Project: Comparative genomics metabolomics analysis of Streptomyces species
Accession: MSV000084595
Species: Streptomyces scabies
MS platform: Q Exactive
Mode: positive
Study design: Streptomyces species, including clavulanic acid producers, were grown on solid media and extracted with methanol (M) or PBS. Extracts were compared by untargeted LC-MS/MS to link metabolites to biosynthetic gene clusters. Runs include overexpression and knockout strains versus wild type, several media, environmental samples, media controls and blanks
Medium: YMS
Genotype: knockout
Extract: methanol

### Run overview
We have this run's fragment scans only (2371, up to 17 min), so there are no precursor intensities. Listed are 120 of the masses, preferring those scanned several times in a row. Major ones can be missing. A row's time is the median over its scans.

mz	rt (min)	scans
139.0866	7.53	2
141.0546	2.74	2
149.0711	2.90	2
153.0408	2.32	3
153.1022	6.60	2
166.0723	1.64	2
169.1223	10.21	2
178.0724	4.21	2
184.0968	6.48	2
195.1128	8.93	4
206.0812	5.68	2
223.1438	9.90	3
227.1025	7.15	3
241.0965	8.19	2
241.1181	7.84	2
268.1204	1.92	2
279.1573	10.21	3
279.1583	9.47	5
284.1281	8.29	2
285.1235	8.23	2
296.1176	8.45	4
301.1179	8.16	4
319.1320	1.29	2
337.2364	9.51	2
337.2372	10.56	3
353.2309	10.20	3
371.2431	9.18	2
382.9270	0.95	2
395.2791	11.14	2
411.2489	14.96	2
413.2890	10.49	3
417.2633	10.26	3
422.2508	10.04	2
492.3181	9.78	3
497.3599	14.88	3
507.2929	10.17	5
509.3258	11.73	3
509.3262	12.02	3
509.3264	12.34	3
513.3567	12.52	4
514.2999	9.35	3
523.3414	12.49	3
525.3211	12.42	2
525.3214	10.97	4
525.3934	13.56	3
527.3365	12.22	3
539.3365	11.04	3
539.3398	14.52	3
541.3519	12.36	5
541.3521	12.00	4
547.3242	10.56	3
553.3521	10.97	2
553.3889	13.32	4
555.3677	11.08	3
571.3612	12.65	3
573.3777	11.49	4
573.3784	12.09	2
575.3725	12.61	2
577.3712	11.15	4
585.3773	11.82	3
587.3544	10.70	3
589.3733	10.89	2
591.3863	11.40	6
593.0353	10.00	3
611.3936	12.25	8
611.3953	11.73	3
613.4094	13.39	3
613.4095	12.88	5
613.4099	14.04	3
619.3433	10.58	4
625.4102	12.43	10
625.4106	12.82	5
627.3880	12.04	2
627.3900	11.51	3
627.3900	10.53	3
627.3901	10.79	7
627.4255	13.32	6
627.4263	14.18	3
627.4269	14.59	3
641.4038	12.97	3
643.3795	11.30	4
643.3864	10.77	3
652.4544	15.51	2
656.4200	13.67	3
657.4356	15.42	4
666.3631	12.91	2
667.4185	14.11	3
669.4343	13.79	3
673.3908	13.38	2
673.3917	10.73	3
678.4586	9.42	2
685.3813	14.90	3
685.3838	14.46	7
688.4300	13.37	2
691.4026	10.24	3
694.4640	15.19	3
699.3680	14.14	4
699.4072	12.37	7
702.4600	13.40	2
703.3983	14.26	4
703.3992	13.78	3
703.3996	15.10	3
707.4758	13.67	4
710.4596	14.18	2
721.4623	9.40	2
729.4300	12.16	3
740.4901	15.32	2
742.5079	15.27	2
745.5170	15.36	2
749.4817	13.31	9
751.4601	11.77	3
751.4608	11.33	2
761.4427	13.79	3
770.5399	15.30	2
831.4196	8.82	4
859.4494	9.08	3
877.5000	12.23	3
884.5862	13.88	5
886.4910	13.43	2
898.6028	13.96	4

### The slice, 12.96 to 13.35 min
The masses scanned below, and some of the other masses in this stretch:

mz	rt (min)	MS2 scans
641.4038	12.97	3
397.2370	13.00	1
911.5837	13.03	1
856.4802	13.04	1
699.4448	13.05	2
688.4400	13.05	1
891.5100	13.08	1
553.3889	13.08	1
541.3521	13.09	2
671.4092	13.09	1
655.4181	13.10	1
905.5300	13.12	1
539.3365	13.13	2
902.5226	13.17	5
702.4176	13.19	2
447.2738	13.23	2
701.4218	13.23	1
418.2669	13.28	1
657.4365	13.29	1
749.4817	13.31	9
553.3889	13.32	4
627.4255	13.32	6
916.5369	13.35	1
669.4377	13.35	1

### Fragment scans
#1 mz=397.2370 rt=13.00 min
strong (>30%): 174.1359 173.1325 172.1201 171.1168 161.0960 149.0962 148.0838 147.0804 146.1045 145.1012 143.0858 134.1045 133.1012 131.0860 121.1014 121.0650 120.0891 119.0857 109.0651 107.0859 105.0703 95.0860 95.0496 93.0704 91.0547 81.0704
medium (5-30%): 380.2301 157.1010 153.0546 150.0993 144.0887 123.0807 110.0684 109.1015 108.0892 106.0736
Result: Tentative composition C25H33O4+.
Ranked candidates for C25H32O4 [M+H]+: CC(C=CC=C(C)CCCc1ccoc1)=CCCC(C)C=C1OC(=O)C(C)=C1O, p=12%; CC(=CC1C=C(C)C2CCC(C)C2C12OC(O)=C(C)C2=O)CCCc1ccoc1, p=9%; CC(=CC=CC1(C)CCCc2ccoc21)CCCC(C)C=C1OC(=O)C(C)=C1O, p=4%; not listed, p=75%
Peak assignments: m/z 173.1325 C13H17+; m/z 171.1168 C13H15+; m/z 161.0960 C11H13O+; m/z 157.1010 C12H13+; m/z 153.0546 C8H9O3+; m/z 149.0962 C10H13O+; m/z 147.0804 C10H11O+; m/z 145.1012 C11H13+; m/z 143.0858 C11H11+; m/z 133.1012 C10H13+; m/z 131.0860 C10H11+; m/z 123.0807 C8H11O+; m/z 121.1014 C9H13+; m/z 121.0650 C8H9O+; m/z 119.0857 C9H11+; m/z 109.1015 C8H13+; m/z 109.0651 C7H9O+; m/z 107.0859 C8H11+; m/z 105.0703 C8H9+; m/z 95.0860 C7H11+; m/z 95.0496 C6H7O+; m/z 93.0704 C7H9+; m/z 91.0547 C7H7+; m/z 81.0704 C6H9+

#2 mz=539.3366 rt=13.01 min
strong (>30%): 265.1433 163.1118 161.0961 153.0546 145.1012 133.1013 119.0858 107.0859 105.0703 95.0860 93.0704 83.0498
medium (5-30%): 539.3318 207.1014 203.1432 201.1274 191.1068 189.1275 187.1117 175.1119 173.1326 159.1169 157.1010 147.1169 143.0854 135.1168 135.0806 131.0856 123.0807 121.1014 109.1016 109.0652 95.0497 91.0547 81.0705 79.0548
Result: Tentative composition C33H47O6+. A better scan would help confirm this.
Peak assignments: m/z 539.3318 C33H47O6+ precursor; m/z 265.1433 C15H21O4+; m/z 207.1014 C12H15O3+; m/z 203.1432 C14H19O+; m/z 201.1274 C14H17O+; m/z 191.1068 C12H15O2+; m/z 189.1275 C13H17O+; m/z 187.1117 C13H15O+; m/z 175.1119 C12H15O+; m/z 173.1326 C13H17+; m/z 163.1118 C11H15O+; m/z 161.0961 C11H13O+; m/z 159.1169 C12H15+; m/z 157.1010 C12H13+; m/z 153.0546 C8H9O3+; m/z 147.1169 C11H15+; m/z 145.1012 C11H13+; m/z 143.0854 C11H11+; m/z 135.1168 C10H15+; m/z 135.0806 C9H11O+; m/z 133.1013 C10H13+; m/z 131.0856 C10H11+; m/z 123.0807 C8H11O+; m/z 121.1014 C9H13+; m/z 119.0858 C9H11+; m/z 109.1016 C8H13+; m/z 109.0652 C7H9O+; m/z 107.0859 C8H11+; m/z 105.0703 C8H9+; m/z 95.0860 C7H11+; m/z 95.0497 C6H7O+; m/z 93.0704 C7H9+; m/z 91.0547 C7H7+; m/z 83.0498 C5H7O+; m/z 81.0705 C6H9+; m/z 79.0548 C6H7+

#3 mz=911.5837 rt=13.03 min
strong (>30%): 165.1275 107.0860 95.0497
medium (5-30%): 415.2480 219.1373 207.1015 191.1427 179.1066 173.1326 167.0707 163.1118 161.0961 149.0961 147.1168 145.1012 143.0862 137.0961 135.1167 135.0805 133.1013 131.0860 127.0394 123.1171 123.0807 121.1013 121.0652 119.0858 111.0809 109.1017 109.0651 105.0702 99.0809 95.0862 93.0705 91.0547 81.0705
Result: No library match. Formula: undetermined. By mass alone: 173.1326 C13H17+, 167.0707 C9H11O3+, 165.1275 C11H17O+, 163.1118 C11H15O+, 161.0961 C11H13O+, 149.0961 C10H13O+, 147.1168 C11H15+, 145.1012 C11H13+, 143.0862 C11H11+, 137.0961 C9H13O+, 135.1167 C10H15+, 135.0805 C9H11O+, 133.1013 C10H13+, 131.0860 C10H11+, 127.0394 C6H7O3+, 123.1171 C9H15+, 123.0807 C8H11O+, 121.1013 C9H13+, 121.0652 C8H9O+, 119.0858 C9H11+, 111.0809 C7H11O+, 109.1017 C8H13+, 109.0651 C7H9O+, 107.0860 C8H11+, 105.0702 C8H9+, 99.0809 C6H11O+, 95.0862 C7H11+, 95.0497 C6H7O+, 93.0705 C7H9+, 91.0547 C7H7+, 81.0705 C6H9+.

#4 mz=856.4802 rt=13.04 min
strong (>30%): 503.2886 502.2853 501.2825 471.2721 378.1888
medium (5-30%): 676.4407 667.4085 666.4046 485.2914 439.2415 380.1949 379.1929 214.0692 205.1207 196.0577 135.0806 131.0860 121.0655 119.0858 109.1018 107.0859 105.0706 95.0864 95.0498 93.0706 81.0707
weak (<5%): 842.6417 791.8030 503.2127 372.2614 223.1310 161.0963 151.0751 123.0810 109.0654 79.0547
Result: Tentative composition C45H71NNaO13+.
Ranked candidates for C45H71NO13 [M+Na]+: CC=CC1OC(O)(C(C)C(O)C(C)C2OC(=O)C(OC)=CC(C)=CC(C)C(O)C(CC)C=C(C)CC(C)=CC=CC2O)CC(OC2CC(O)C(OC(N)=O)C(C)O2)C1C (in silico), p=7%; CC=CC1OC(O)(C(C)C(O)C(C)C2OC(=O)C(OC)=CC(C)=CC(C)C(O)C(C)C=C(C)CC(C)=CC=CC2OC)CC(OC2CC(O)C(OC(N)=O)C(C)O2)C1C (in silico), p=5%; not listed, p=88%
Peak assignments: m/z 676.4407 C36H63NNaO9+ (loss of C9H8O4); m/z 666.4046 C30H61NNaO13+ (loss of C15H10); m/z 503.2886 C28H41NO7+•; m/z 503.2127 C23H35O12+; m/z 502.2853 C21H44NO12+; m/z 501.2825 C27H42NaO7+; m/z 485.2914 C29H41O6+; m/z 471.2721 C26H40NaO6+; m/z 378.1888 C18H29NNaO6+; m/z 214.0692 C7H13NNaO5+; m/z 205.1207 C11H18NaO2+; m/z 196.0577 C7H11NNaO4+; m/z 161.0963 C11H13O+; m/z 135.0806 C9H11O+; m/z 131.0860 C10H11+; m/z 123.0810 C8H11O+; m/z 121.0655 C8H9O+; m/z 119.0858 C9H11+; m/z 109.1018 C8H13+; m/z 109.0654 C7H9O+; m/z 107.0859 C8H11+; m/z 105.0706 C8H9+; m/z 95.0864 C7H11+; m/z 95.0498 C6H7O+; m/z 93.0706 C7H9+; m/z 81.0707 C6H9+

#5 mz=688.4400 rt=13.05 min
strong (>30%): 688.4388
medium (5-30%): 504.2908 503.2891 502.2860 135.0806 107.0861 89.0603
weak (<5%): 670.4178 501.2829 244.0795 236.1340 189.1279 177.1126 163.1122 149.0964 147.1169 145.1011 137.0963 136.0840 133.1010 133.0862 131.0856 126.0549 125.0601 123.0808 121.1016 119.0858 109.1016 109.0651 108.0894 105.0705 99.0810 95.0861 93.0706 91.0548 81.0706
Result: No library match. Formula: undetermined. By mass alone: 135.0806 C9H11O+, 133.0862 C6H13O3+, 126.0549 C6H8NO2+, 125.0601 C7H9O2+, 121.1016 C9H13+, 119.0858 C9H11+, 109.1016 C8H13+, 109.0651 C7H9O+, 107.0861 C8H11+, 105.0705 C8H9+, 99.0810 C6H11O+, 95.0861 C7H11+, 89.0603 C4H9O2+. Often a marker: 133.0862 (polyethylene glycol unit), 89.0603 (polyethylene glycol unit); isomers are possible.

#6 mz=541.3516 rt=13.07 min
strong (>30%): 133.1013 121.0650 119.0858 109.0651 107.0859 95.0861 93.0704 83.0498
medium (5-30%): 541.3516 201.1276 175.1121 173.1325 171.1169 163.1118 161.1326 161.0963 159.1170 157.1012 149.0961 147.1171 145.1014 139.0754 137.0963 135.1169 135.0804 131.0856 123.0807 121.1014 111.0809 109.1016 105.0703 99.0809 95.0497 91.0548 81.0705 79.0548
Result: Likely formula C33H48O6 ([M+H]+, ion C33H49O6+).
Ranked candidates for C33H48O6 [M+H]+: Leptomycin, CCC(C=CC1OC(=O)C=CC1C)=CC(C)CC=CC(C)=CC(C)C(=O)C(C)C(O)C(C)CC(C)=CC(=O)O, p=19%; not listed, p=81%
Peak assignments: m/z 541.3516 C33H49O6+ precursor; m/z 201.1276 C14H17O+; m/z 175.1121 C12H15O+; m/z 173.1325 C13H17+; m/z 171.1169 C13H15+; m/z 163.1118 C11H15O+; m/z 161.1326 C12H17+; m/z 161.0963 C11H13O+; m/z 159.1170 C12H15+; m/z 157.1012 C12H13+; m/z 149.0961 C10H13O+; m/z 147.1171 C11H15+; m/z 145.1014 C11H13+; m/z 139.0754 C8H11O2+; m/z 137.0963 C9H13O+; m/z 135.1169 C10H15+; m/z 135.0804 C9H11O+; m/z 133.1013 C10H13+; m/z 131.0856 C10H11+; m/z 123.0807 C8H11O+; m/z 121.1014 C9H13+; m/z 121.0650 C8H9O+; m/z 119.0858 C9H11+; m/z 111.0809 C7H11O+; m/z 109.1016 C8H13+; m/z 109.0651 C7H9O+; m/z 107.0859 C8H11+; m/z 105.0703 C8H9+; m/z 99.0809 C6H11O+; m/z 95.0861 C7H11+; m/z 95.0497 C6H7O+; m/z 93.0704 C7H9+; m/z 91.0548 C7H7+; m/z 83.0498 C5H7O+; m/z 81.0705 C6H9+; m/z 79.0548 C6H7+

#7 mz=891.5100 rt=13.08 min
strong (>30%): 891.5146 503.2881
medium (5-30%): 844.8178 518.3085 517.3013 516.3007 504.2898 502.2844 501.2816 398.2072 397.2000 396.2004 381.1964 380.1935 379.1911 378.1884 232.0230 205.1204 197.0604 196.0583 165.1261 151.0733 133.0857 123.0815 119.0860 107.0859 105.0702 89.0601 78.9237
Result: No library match. Formula: undetermined. By mass alone: 133.0857 C6H13O3+, 119.0860 C9H11+, 107.0859 C8H11+, 105.0702 C8H9+, 89.0601 C4H9O2+. Often a marker: 133.0857 (polyethylene glycol unit), 89.0601 (polyethylene glycol unit); isomers are possible.

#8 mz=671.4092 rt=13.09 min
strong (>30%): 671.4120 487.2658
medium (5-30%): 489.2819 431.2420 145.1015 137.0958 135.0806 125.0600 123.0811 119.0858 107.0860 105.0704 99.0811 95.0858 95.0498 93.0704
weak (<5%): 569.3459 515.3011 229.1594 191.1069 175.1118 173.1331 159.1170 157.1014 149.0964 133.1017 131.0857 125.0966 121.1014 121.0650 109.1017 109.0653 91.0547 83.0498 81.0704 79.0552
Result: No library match. Formula: undetermined. By mass alone: 173.1331 C13H17+, 159.1170 C12H15+, 157.1014 C12H13+, 149.0964 C10H13O+, 145.1015 C11H13+, 135.0806 C9H11O+, 133.1017 C10H13+, 131.0857 C10H11+, 125.0966 C8H13O+, 125.0600 C7H9O2+, 123.0811 C8H11O+, 121.1014 C9H13+, 121.0650 C8H9O+, 119.0858 C9H11+, 109.1017 C8H13+, 109.0653 C7H9O+, 107.0860 C8H11+, 105.0704 C8H9+, 99.0811 C6H11O+, 95.0858 C7H11+, 95.0498 C6H7O+, 93.0704 C7H9+, 91.0547 C7H7+, 81.0704 C6H9+.

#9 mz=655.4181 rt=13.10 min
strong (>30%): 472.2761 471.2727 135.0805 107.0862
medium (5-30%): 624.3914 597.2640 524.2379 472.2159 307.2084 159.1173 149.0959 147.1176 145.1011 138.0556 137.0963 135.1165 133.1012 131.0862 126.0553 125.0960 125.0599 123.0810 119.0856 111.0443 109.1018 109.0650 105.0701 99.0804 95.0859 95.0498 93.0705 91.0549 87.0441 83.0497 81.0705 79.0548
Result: Likely formula C37H60O8 ([M+Na]+, ion C37H60NaO8+).
Peak assignments: m/z 471.2727 C26H40NaO6+ (loss of C11H20O2); m/z 159.1173 C12H15+; m/z 149.0959 C10H13O+; m/z 147.1176 C11H15+; m/z 145.1011 C11H13+; m/z 137.0963 C9H13O+; m/z 135.1165 C10H15+; m/z 135.0805 C9H11O+; m/z 133.1012 C10H13+; m/z 131.0862 C10H11+; m/z 125.0960 C8H13O+; m/z 125.0599 C7H9O2+; m/z 123.0810 C8H11O+; m/z 119.0856 C9H11+; m/z 111.0443 C6H7O2+; m/z 109.1018 C8H13+; m/z 109.0650 C7H9O+; m/z 107.0862 C8H11+; m/z 105.0701 C8H9+; m/z 99.0804 C6H11O+; m/z 95.0859 C7H11+; m/z 95.0498 C6H7O+; m/z 93.0705 C7H9+; m/z 91.0549 C7H7+; m/z 87.0441 C4H7O2+; m/z 83.0497 C5H7O+; m/z 81.0705 C6H9+; m/z 79.0548 C6H7+

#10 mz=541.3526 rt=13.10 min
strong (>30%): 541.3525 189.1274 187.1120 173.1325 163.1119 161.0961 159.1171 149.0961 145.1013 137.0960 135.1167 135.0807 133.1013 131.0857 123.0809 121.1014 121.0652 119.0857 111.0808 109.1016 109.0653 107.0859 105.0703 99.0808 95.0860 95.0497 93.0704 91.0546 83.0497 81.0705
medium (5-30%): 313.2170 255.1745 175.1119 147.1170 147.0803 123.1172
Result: Likely formula C33H48O6 ([M+H]+, ion C33H49O6+).
Ranked candidates for C33H48O6 [M+H]+: Leptomycin, CCC(C=CC1OC(=O)C=CC1C)=CC(C)CC=CC(C)=CC(C)C(=O)C(C)C(O)C(C)CC(C)=CC(=O)O, p=19%; not listed, p=81%
Peak assignments: m/z 541.3525 C33H49O6+ precursor; m/z 313.2170 C21H29O2+; m/z 255.1745 C18H23O+; m/z 189.1274 C13H17O+; m/z 187.1120 C13H15O+; m/z 175.1119 C12H15O+; m/z 173.1325 C13H17+; m/z 163.1119 C11H15O+; m/z 161.0961 C11H13O+; m/z 159.1171 C12H15+; m/z 149.0961 C10H13O+; m/z 147.1170 C11H15+; m/z 147.0803 C10H11O+; m/z 145.1013 C11H13+; m/z 137.0960 C9H13O+; m/z 135.1167 C10H15+; m/z 135.0807 C9H11O+; m/z 133.1013 C10H13+; m/z 131.0857 C10H11+; m/z 123.1172 C9H15+; m/z 123.0809 C8H11O+; m/z 121.1014 C9H13+; m/z 121.0652 C8H9O+; m/z 119.0857 C9H11+; m/z 111.0808 C7H11O+; m/z 109.1016 C8H13+; m/z 109.0653 C7H9O+; m/z 107.0859 C8H11+; m/z 105.0703 C8H9+; m/z 99.0808 C6H11O+; m/z 95.0860 C7H11+; m/z 95.0497 C6H7O+; m/z 93.0704 C7H9+; m/z 91.0546 C7H7+; m/z 83.0497 C5H7O+; m/z 81.0705 C6H9+

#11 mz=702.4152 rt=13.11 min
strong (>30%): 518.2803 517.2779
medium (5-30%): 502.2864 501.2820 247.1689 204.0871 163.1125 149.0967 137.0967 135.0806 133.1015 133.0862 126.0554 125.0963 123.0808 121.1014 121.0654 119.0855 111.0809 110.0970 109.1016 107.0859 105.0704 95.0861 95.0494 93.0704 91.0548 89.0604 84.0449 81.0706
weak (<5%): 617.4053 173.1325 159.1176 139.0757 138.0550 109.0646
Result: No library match. Candidate ion formulas, none certain: C30H66NNaO13P+ 0.78. If C30H66NNaO13P+: fragment formulas: 617.4053 C29H62O11P+, 517.2779 C22H46O11P+, 501.2820 C22H46O10P+, 247.1689 C16H23O2+, 204.0871 C8H14NO5+, 173.1325 C13H17+, 163.1125 C11H15O+, 159.1176 C12H15+, 149.0967 C10H13O+, 139.0757 C8H11O2+, 138.0550 C7H8NO2+, 137.0967 C9H13O+, 135.0806 C9H11O+, 133.1015 C10H13+, 133.0862 C6H13O3+, 126.0554 C6H8NO2+, 125.0963 C8H13O+, 123.0808 C8H11O+, 121.1014 C9H13+, 121.0654 C8H9O+, 119.0855 C9H11+, 111.0809 C7H11O+, 110.0970 C7H12N+, 109.1016 C8H13+, 109.0646 C7H9O+, 107.0859 C8H11+, 105.0704 C8H9+, 95.0861 C7H11+, 95.0494 C6H7O+, 93.0704 C7H9+, 91.0548 C7H7+, 89.0604 C4H9O2+, 84.0449 C4H6NO+, 81.0706 C6H9+.

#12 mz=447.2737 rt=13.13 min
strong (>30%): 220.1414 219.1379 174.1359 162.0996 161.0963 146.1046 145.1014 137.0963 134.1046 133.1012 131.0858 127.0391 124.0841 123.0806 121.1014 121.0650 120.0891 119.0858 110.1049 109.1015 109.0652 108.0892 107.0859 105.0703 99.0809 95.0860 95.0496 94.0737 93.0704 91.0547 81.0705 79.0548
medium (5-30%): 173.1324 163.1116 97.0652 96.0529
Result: Tentative composition C26H39O6+.
Peak assignments: m/z 219.1379 C14H19O2+; m/z 173.1324 C13H17+; m/z 163.1116 C11H15O+; m/z 161.0963 C11H13O+; m/z 145.1014 C11H13+; m/z 137.0963 C9H13O+; m/z 133.1012 C10H13+; m/z 131.0858 C10H11+; m/z 127.0391 C6H7O3+; m/z 123.0806 C8H11O+; m/z 121.1014 C9H13+; m/z 121.0650 C8H9O+; m/z 119.0858 C9H11+; m/z 109.1015 C8H13+; m/z 109.0652 C7H9O+; m/z 107.0859 C8H11+; m/z 105.0703 C8H9+; m/z 99.0809 C6H11O+; m/z 97.0652 C6H9O+; m/z 95.0860 C7H11+; m/z 95.0496 C6H7O+; m/z 93.0704 C7H9+; m/z 91.0547 C7H7+; m/z 81.0705 C6H9+; m/z 79.0548 C6H7+

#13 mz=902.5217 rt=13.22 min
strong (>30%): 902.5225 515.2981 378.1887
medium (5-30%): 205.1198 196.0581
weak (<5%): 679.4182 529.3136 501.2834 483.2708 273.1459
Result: Likely formula C47H77NO14 ([M+Na]+, ion C47H77NNaO14+).
Peak assignments: m/z 902.5225 C47H77NNaO14+ precursor; m/z 515.2981 C28H44NaO7+; m/z 378.1887 C18H29NNaO6+; m/z 205.1198 C11H18NaO2+; m/z 196.0581 C7H11NNaO4+

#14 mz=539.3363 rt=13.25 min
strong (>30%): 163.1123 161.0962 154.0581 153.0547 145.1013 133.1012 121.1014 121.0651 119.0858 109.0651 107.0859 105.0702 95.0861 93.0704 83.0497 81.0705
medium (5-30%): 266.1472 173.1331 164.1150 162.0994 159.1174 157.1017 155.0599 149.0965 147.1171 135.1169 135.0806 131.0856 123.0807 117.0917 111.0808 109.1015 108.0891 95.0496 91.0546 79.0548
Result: Tentative composition C33H47O6+.
Peak assignments: m/z 173.1331 C13H17+; m/z 163.1123 C11H15O+; m/z 161.0962 C11H13O+; m/z 159.1174 C12H15+; m/z 157.1017 C12H13+; m/z 153.0547 C8H9O3+; m/z 149.0965 C10H13O+; m/z 147.1171 C11H15+; m/z 145.1013 C11H13+; m/z 135.1169 C10H15+; m/z 135.0806 C9H11O+; m/z 133.1012 C10H13+; m/z 131.0856 C10H11+; m/z 123.0807 C8H11O+; m/z 121.1014 C9H13+; m/z 121.0651 C8H9O+; m/z 119.0858 C9H11+; m/z 117.0917 C6H13O2+; m/z 111.0808 C7H11O+; m/z 109.1015 C8H13+; m/z 109.0651 C7H9O+; m/z 107.0859 C8H11+; m/z 105.0702 C8H9+; m/z 95.0861 C7H11+; m/z 95.0496 C6H7O+; m/z 93.0704 C7H9+; m/z 91.0546 C7H7+; m/z 83.0497 C5H7O+; m/z 81.0705 C6H9+; m/z 79.0548 C6H7+

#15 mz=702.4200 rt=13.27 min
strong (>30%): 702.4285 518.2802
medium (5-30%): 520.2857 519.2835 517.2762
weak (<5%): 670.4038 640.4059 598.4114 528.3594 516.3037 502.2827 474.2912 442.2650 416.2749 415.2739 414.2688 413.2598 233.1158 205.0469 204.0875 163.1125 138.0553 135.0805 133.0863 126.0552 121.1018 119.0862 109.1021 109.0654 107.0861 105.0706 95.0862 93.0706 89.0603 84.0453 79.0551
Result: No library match. Formula: undetermined. By mass alone: 107.0861 C8H11+, 89.0603 C4H9O2+.

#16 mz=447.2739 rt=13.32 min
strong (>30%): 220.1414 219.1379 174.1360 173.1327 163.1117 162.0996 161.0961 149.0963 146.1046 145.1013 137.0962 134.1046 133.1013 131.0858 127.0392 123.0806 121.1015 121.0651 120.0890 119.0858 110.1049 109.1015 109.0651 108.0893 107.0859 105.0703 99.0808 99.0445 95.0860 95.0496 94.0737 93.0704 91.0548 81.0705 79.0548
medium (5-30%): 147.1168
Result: Tentative composition C26H39O6+.
Peak assignments: m/z 219.1379 C14H19O2+; m/z 173.1327 C13H17+; m/z 163.1117 C11H15O+; m/z 161.0961 C11H13O+; m/z 149.0963 C10H13O+; m/z 147.1168 C11H15+; m/z 145.1013 C11H13+; m/z 137.0962 C9H13O+; m/z 133.1013 C10H13+; m/z 131.0858 C10H11+; m/z 127.0392 C6H7O3+; m/z 123.0806 C8H11O+; m/z 121.1015 C9H13+; m/z 121.0651 C8H9O+; m/z 119.0858 C9H11+; m/z 109.1015 C8H13+; m/z 109.0651 C7H9O+; m/z 107.0859 C8H11+; m/z 105.0703 C8H9+; m/z 99.0808 C6H11O+; m/z 99.0445 C5H7O2+; m/z 95.0860 C7H11+; m/z 95.0496 C6H7O+; m/z 93.0704 C7H9+; m/z 91.0548 C7H7+; m/z 81.0705 C6H9+; m/z 79.0548 C6H7+

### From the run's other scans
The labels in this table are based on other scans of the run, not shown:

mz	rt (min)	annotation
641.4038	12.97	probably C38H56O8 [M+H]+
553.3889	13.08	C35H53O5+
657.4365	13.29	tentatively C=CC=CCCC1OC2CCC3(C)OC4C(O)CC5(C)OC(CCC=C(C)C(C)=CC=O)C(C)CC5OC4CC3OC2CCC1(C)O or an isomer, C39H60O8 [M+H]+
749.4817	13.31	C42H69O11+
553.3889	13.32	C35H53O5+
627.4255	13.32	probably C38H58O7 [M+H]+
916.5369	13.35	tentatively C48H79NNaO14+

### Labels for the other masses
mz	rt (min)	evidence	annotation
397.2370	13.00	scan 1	tentatively C25H33O4+
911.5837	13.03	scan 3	unlabelled
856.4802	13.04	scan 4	tentatively C45H71NNaO13+
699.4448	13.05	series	probably a PEG-type polymer or detergent, in a series 44.026 Da apart in neutral mass
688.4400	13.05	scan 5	unlabelled
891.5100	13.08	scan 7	unlabelled
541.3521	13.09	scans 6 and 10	probably C33H48O6 [M+H]+
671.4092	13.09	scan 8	unlabelled
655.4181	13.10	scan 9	probably C37H60O8 [M+Na]+, in a PEG-type series, so probably a contaminant
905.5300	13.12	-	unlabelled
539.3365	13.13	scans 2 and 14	tentatively C33H47O6+
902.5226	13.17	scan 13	probably C47H77NO14 [M+Na]+
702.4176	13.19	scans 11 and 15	unlabelled
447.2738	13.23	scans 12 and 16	tentatively C26H39O6+
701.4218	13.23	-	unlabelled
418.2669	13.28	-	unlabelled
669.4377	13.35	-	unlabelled